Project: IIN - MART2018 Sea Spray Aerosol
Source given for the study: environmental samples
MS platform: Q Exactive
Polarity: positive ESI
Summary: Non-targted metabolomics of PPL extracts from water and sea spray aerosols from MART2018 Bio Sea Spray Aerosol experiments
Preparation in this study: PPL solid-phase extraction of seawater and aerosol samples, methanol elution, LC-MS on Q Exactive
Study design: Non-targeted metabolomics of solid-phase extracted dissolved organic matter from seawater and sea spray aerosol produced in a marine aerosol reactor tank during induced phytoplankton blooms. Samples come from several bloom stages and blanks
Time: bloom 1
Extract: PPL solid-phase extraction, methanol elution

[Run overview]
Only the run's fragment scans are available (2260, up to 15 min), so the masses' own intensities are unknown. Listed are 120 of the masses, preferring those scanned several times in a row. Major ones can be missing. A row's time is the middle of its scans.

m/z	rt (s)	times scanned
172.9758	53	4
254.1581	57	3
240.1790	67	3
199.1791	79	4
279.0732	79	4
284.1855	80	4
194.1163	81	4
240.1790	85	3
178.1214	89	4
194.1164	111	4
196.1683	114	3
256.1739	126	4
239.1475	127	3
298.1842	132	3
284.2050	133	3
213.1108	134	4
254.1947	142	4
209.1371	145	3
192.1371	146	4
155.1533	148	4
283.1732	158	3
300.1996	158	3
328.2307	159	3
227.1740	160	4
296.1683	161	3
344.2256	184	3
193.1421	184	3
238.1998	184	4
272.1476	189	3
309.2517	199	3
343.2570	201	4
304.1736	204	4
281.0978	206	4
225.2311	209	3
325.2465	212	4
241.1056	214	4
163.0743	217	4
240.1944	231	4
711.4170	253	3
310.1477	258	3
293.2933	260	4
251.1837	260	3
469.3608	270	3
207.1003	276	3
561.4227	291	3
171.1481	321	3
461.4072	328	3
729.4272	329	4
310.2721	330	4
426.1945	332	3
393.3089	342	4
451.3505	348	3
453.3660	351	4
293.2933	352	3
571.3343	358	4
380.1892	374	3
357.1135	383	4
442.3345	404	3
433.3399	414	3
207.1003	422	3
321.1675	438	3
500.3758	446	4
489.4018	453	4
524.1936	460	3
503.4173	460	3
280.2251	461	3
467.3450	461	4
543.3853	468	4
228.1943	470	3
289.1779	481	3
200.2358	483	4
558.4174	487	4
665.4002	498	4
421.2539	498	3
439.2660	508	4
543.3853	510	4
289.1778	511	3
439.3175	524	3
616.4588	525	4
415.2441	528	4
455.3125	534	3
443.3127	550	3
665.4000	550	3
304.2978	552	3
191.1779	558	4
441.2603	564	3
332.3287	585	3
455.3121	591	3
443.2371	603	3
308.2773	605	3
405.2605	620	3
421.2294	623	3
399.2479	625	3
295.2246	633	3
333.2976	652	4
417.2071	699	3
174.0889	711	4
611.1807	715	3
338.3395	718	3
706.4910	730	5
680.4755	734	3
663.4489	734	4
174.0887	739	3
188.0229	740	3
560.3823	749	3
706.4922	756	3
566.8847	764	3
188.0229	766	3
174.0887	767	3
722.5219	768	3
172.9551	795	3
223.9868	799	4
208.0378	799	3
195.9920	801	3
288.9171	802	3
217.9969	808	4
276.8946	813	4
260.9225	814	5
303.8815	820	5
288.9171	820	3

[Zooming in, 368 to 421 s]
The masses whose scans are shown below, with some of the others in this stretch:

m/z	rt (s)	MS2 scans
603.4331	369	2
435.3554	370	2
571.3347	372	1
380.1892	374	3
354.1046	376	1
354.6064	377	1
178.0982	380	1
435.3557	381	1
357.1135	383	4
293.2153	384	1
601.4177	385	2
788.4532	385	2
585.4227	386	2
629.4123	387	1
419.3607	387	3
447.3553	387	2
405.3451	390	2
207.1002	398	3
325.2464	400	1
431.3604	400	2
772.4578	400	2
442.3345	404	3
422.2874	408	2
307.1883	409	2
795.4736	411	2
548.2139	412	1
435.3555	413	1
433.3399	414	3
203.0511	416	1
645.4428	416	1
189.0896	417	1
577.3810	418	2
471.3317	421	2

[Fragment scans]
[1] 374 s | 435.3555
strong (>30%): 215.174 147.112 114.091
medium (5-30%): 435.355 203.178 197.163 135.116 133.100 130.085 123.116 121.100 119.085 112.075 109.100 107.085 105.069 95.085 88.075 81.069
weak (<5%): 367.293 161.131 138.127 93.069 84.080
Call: Ion C26H47N2O3+, likely [M+H]+ of C26H46N2O3; structure open. Estimated probability 0.88.
Peak formulas, by exact mass:
435.355 precursor
367.293 C21H39N2O3+
215.174 C11H23N2O2+
203.178 C15H23+
197.163 C11H21N2O+
161.131 C12H17+
147.112 C6H15N2O2+
138.127 C9H16N+
135.116 C10H15+
133.100 C10H13+
130.085 C6H12NO2+
123.116 C9H15+
121.100 C9H13+
119.085 C9H11+
114.091 C6H12NO+
112.075 C6H10NO+
109.100 C8H13+
107.085 C8H11+
105.069 C8H9+
95.085 C7H11+
93.069 C7H9+
88.075 C4H10NO+
84.080 C5H10N+
81.069 C6H9+

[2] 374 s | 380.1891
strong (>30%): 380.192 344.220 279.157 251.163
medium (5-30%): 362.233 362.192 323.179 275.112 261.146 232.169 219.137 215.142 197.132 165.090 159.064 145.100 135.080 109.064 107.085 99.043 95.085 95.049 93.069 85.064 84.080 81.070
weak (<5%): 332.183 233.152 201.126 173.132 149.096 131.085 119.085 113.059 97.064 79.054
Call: By mass alone: 165.090 C10H13O2+, 159.064 C7H11O4+, 145.100 C11H13+, 135.080 C9H11O+, 109.064 C7H9O+, 107.085 C8H11+, 99.043 C5H7O2+, 95.085 C7H11+, 95.049 C6H7O+, 93.069 C7H9+, 85.064 C5H9O+, 84.080 C5H10N+, 81.070 C6H9+.

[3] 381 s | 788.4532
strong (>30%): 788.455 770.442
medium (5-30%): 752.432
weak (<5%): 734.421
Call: Ion C43H66NO12+, likely [M+H]+ of C43H65NO12; structure open. Estimated probability 0.75.
Chance of each structure for C43H65NO12 [M+H]+:
C=C(CC12CC(C)CC(O1)C1OC3(CC1O2)NCC(C)CC3C)C1OC(O)(C(O)C2CC3OC4(CCC5(CC=CC(C(=O)O)O5)O4)C(C)CC3O2)C(C)CC1C (in silico) 12%
C=CCC1C=C(C)CC(C)CC(O)C2OC(O)(C(=O)C(=O)N3CCCCC3C(=O)OC(C(C)=CC3CCC(O)C(OC)C3)C(C)C(O)CC1=O)C(C)CC2C=O 8%
C=CCC1C=C(C)CC(C)CC(OC)C2OC(O)(C(=O)C(=O)N3CCCCC3C(=O)OC(C(C)=CC3CCC(O)C(=O)C3)C(C)C(O)CC1=O)C(C)CC2OC 3%
other 77%
Peak formulas, by exact mass:
788.455 precursor
770.442 C43H64NO11+
752.432 C43H62NO10+
734.421 C43H60NO9+

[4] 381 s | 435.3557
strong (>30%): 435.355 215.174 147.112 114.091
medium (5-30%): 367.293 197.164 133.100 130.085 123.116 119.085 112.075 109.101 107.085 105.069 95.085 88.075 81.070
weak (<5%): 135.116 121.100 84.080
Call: Ion C26H47N2O3+, likely [M+H]+ of C26H46N2O3; structure open. Estimated probability 0.88. Likely class: Prenol lipids.
Peak formulas, by exact mass:
435.355 precursor
367.293 C21H39N2O3+
215.174 C11H23N2O2+
197.164 C11H21N2O+
147.112 C6H15N2O2+
135.116 C10H15+
133.100 C10H13+
130.085 C6H12NO2+
123.116 C9H15+
121.100 C9H13+
119.085 C9H11+
114.091 C6H12NO+
112.075 C6H10NO+
109.101 C8H13+
107.085 C8H11+
105.069 C8H9+
95.085 C7H11+
88.075 C4H10NO+
84.080 C5H10N+
81.070 C6H9+

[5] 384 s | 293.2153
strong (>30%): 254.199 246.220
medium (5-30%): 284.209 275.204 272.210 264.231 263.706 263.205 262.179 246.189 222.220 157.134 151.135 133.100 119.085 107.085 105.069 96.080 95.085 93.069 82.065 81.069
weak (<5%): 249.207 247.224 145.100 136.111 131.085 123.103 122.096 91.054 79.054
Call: Losses from the precursor: CH2O to 263.205. By mass alone: 93.069 C7H9+, 82.065 C5H8N+, 81.069 C6H9+.

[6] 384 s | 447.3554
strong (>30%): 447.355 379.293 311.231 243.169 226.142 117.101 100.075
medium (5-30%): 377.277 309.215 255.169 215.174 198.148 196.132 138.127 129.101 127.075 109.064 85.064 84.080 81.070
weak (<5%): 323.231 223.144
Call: Ranked ion formulas (unconfirmed): C27H47N2O3+ 0.85. Top candidate: [M+H]+ of C27H46N2O3. Assuming C27H47N2O3+: assigned ions: 379.293 C22H39N2O3+, 377.277 C22H37N2O3+, 323.231 C18H31N2O3+, 311.231 C17H31N2O3+, 309.215 C17H29N2O3+, 255.169 C13H23N2O3+, 243.169 C12H23N2O3+, 226.142 C12H20NO3+, 215.174 C11H23N2O2+, 198.148 C11H20NO2+, 196.132 C11H18NO2+, 138.127 C9H16N+, 129.101 C6H13N2O+, 127.075 C7H11O2+, 117.101 C5H13N2O+, 109.064 C7H9O+, 100.075 C5H10NO+, 85.064 C5H9O+, 84.080 C5H10N+, 81.070 C6H9+. Losses from the precursor: C5H8 to 379.293.

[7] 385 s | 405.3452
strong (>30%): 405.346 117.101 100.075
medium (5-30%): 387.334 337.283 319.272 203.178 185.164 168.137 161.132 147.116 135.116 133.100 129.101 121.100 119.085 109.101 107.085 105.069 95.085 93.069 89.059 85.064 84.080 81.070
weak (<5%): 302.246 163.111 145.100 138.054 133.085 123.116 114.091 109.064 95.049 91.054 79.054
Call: Tentative composition C25H45N2O2+. Estimated probability 0.53.
Peak formulas, by exact mass:
405.346 precursor
387.334 C25H43N2O+
337.283 C20H37N2O2+
319.272 C20H35N2O+
302.246 C20H32NO+
203.178 C15H23+
185.164 C10H21N2O+
168.137 C10H18NO+
163.111 C11H15O+
161.132 C12H17+
147.116 C11H15+
145.100 C11H13+
138.054 C7H8NO2+
135.116 C10H15+
133.100 C10H13+
129.101 C6H13N2O+
123.116 C9H15+
121.100 C9H13+
119.085 C9H11+
117.101 C5H13N2O+
114.091 C6H12NO+
109.101 C8H13+
109.064 C7H9O+
107.085 C8H11+
105.069 C8H9+
100.075 C5H10NO+
95.085 C7H11+
95.049 C6H7O+
93.069 C7H9+
91.054 C7H7+
85.064 C5H9O+
84.080 C5H10N+
81.070 C6H9+
79.054 C6H7+

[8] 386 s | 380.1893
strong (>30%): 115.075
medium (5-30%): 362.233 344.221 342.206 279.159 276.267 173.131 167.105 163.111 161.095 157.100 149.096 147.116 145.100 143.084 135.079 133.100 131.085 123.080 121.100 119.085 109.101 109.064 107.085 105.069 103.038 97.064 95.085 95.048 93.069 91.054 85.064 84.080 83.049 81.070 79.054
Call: Tentative composition C16H30NO9+. This scan alone may not settle the call. Estimated probability 0.59.
Peak formulas, by exact mass:
173.131 C13H17+
167.105 C10H15O2+
163.111 C11H15O+
161.095 C11H13O+
157.100 C12H13+
149.096 C10H13O+
147.116 C11H15+
145.100 C11H13+
143.084 C11H11+
135.079 C9H11O+
133.100 C10H13+
131.085 C10H11+
123.080 C8H11O+
121.100 C9H13+
119.085 C9H11+
115.075 C6H11O2+
109.101 C8H13+
109.064 C7H9O+
107.085 C8H11+
105.069 C8H9+
103.038 C4H7O3+
97.064 C6H9O+
95.085 C7H11+
95.048 C6H7O+
93.069 C7H9+
91.054 C7H7+
85.064 C5H9O+
83.049 C5H7O+
81.070 C6H9+
79.054 C6H7+

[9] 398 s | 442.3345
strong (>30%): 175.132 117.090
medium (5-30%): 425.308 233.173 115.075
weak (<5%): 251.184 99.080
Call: Likely PPG (7), CC(O)COC(C)COC(C)COC(C)COC(C)COC(C)COC(C)CO (C21H44O8, [M+NH4]+). Estimated probability 0.76.
Chance of each structure for C21H44O8 [M+NH4]+:
PPG (7), CC(O)COC(C)COC(C)COC(C)COC(C)COC(C)COC(C)CO 76%
CC(O)COCC(C)OCC(C)OCC(C)OCC(C)OCC(C)OCC(C)O 4%
other 20%
Peak formulas, by exact mass:
425.308 C21H45O8+
251.184 C12H27O5+
233.173 C12H25O4+
175.132 C9H19O3+
117.090 C6H13O2+
115.075 C6H11O2+
99.080 C6H11O+

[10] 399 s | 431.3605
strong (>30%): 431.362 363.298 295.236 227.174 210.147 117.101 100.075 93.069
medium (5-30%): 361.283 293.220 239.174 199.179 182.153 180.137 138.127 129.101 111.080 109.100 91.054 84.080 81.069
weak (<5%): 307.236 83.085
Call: Tentative composition C27H47N2O2+. This scan alone may not settle the call. Estimated probability 0.75.
Peak formulas, by exact mass:
431.362 precursor
363.298 C22H39N2O2+
361.283 C22H37N2O2+
307.236 C18H31N2O2+
295.236 C17H31N2O2+
293.220 C17H29N2O2+
239.174 C13H23N2O2+
227.174 C12H23N2O2+
210.147 C12H20NO2+
199.179 C11H23N2O+
182.153 C11H20NO+
180.137 C11H18NO+
138.127 C9H16N+
129.101 C6H13N2O+
117.101 C5H13N2O+
111.080 C7H11O+
109.100 C8H13+
100.075 C5H10NO+
93.069 C7H9+
91.054 C7H7+
84.080 C5H10N+
83.085 C6H11+
81.069 C6H9+

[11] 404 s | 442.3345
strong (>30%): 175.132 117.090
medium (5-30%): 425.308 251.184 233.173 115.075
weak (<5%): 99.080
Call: Likely PPG (7), CC(O)COC(C)COC(C)COC(C)COC(C)COC(C)COC(C)CO (C21H44O8, [M+NH4]+). Estimated probability 0.76. Likely class: Organooxygen compounds.
Chance of each structure for C21H44O8 [M+NH4]+:
PPG (7), CC(O)COC(C)COC(C)COC(C)COC(C)COC(C)COC(C)CO 76%
CC(O)COCC(C)OCC(C)OCC(C)OCC(C)OCC(C)OCC(C)O 4%
other 20%
Peak formulas, by exact mass:
425.308 C21H45O8+
251.184 C12H27O5+
233.173 C12H25O4+
175.132 C9H19O3+
117.090 C6H13O2+
115.075 C6H11O2+
99.080 C6H11O+

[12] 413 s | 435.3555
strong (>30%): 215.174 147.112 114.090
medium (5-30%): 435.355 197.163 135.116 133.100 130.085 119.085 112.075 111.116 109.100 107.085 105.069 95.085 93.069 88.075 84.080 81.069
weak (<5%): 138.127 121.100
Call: Ion C26H47N2O3+, likely [M+H]+ of C26H46N2O3; structure open. Estimated probability 0.88.
Peak formulas, by exact mass:
435.355 precursor
215.174 C11H23N2O2+
197.163 C11H21N2O+
147.112 C6H15N2O2+
138.127 C9H16N+
135.116 C10H15+
133.100 C10H13+
130.085 C6H12NO2+
121.100 C9H13+
119.085 C9H11+
114.090 C6H12NO+
112.075 C6H10NO+
111.116 C8H15+
109.100 C8H13+
107.085 C8H11+
105.069 C8H9+
95.085 C7H11+
93.069 C7H9+
88.075 C4H10NO+
84.080 C5H10N+
81.069 C6H9+

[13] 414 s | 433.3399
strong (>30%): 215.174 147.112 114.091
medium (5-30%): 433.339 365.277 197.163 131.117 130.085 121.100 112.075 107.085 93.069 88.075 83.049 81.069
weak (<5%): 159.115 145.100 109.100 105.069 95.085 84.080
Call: Ranked ion formulas (unconfirmed): C26H45N2O3+ 0.83. Top candidate: [M+H]+ of C26H44N2O3. Assuming C26H45N2O3+: fragments: 365.277 C21H37N2O3+, 215.174 C11H23N2O2+, 197.163 C11H21N2O+, 147.112 C6H15N2O2+, 145.100 C11H13+, 131.117 C6H15N2O+, 130.085 C6H12NO2+, 121.100 C9H13+, 114.091 C6H12NO+, 112.075 C6H10NO+, 109.100 C8H13+, 107.085 C8H11+, 105.069 C8H9+, 95.085 C7H11+, 93.069 C7H9+, 88.075 C4H10NO+, 84.080 C5H10N+, 83.049 C5H7O+, 81.069 C6H9+. Losses from the precursor: C5H8 to 365.277.

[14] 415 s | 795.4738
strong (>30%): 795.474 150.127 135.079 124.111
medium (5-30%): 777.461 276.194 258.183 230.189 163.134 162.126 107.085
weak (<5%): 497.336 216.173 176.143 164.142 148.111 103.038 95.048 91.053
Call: By mass alone: 162.126 C11H16N+, 150.127 C10H16N+, 148.111 C10H14N+, 135.079 C9H11O+, 124.111 C8H14N+, 107.085 C8H11+, 103.038 C4H7O3+.

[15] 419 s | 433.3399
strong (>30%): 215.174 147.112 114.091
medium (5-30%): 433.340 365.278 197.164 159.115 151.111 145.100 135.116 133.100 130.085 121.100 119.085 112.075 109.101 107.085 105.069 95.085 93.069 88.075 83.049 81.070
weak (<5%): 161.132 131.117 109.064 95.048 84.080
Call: Ranked ion formulas (unconfirmed): C26H45N2O3+ 0.87. Top candidate: [M+H]+ of C26H44N2O3. Assuming C26H45N2O3+: assigned ions: 365.278 C21H37N2O3+, 215.174 C11H23N2O2+, 197.164 C11H21N2O+, 161.132 C12H17+, 159.115 C12H15+, 151.111 C10H15O+, 147.112 C6H15N2O2+, 145.100 C11H13+, 135.116 C10H15+, 133.100 C10H13+, 131.117 C6H15N2O+, 130.085 C6H12NO2+, 121.100 C9H13+, 119.085 C9H11+, 114.091 C6H12NO+, 112.075 C6H10NO+, 109.101 C8H13+, 109.064 C7H9O+, 107.085 C8H11+, 105.069 C8H9+, 95.085 C7H11+, 95.048 C6H7O+, 93.069 C7H9+, 88.075 C4H10NO+, 84.080 C5H10N+, 83.049 C5H7O+, 81.070 C6H9+. Losses from the precursor: C5H8 to 365.278.

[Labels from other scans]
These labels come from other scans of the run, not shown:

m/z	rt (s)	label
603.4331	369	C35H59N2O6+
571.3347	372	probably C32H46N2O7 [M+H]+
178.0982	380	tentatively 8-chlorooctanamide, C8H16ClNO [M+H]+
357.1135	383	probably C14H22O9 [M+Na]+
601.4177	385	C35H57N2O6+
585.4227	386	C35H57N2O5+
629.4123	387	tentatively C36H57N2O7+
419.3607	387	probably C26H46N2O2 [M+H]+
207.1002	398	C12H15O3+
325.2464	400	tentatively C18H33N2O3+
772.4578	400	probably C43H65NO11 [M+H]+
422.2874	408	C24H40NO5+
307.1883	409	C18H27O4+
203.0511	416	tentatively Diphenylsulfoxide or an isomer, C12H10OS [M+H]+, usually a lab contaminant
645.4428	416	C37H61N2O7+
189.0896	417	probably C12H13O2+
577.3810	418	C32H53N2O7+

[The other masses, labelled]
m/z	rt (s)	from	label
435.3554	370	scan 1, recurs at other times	probably C26H46N2O3 [M+H]+ (perhaps background, or a peak's tail)
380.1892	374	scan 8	tentatively C16H30NO9+
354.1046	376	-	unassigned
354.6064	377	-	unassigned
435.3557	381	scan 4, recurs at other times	probably C26H46N2O3 [M+H]+ (perhaps background, or a peak's tail)
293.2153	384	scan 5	unassigned
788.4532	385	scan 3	probably C43H65NO12 [M+H]+
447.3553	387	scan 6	unassigned
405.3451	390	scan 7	tentatively C25H45N2O2+
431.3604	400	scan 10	tentatively C27H47N2O2+
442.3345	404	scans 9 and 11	likely PPG (7), C21H44O8 [M+NH4]+, usually a lab contaminant
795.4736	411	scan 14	unassigned
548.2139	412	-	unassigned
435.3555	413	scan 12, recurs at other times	probably C26H46N2O3 [M+H]+ (perhaps background, or a peak's tail)
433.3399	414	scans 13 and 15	unassigned
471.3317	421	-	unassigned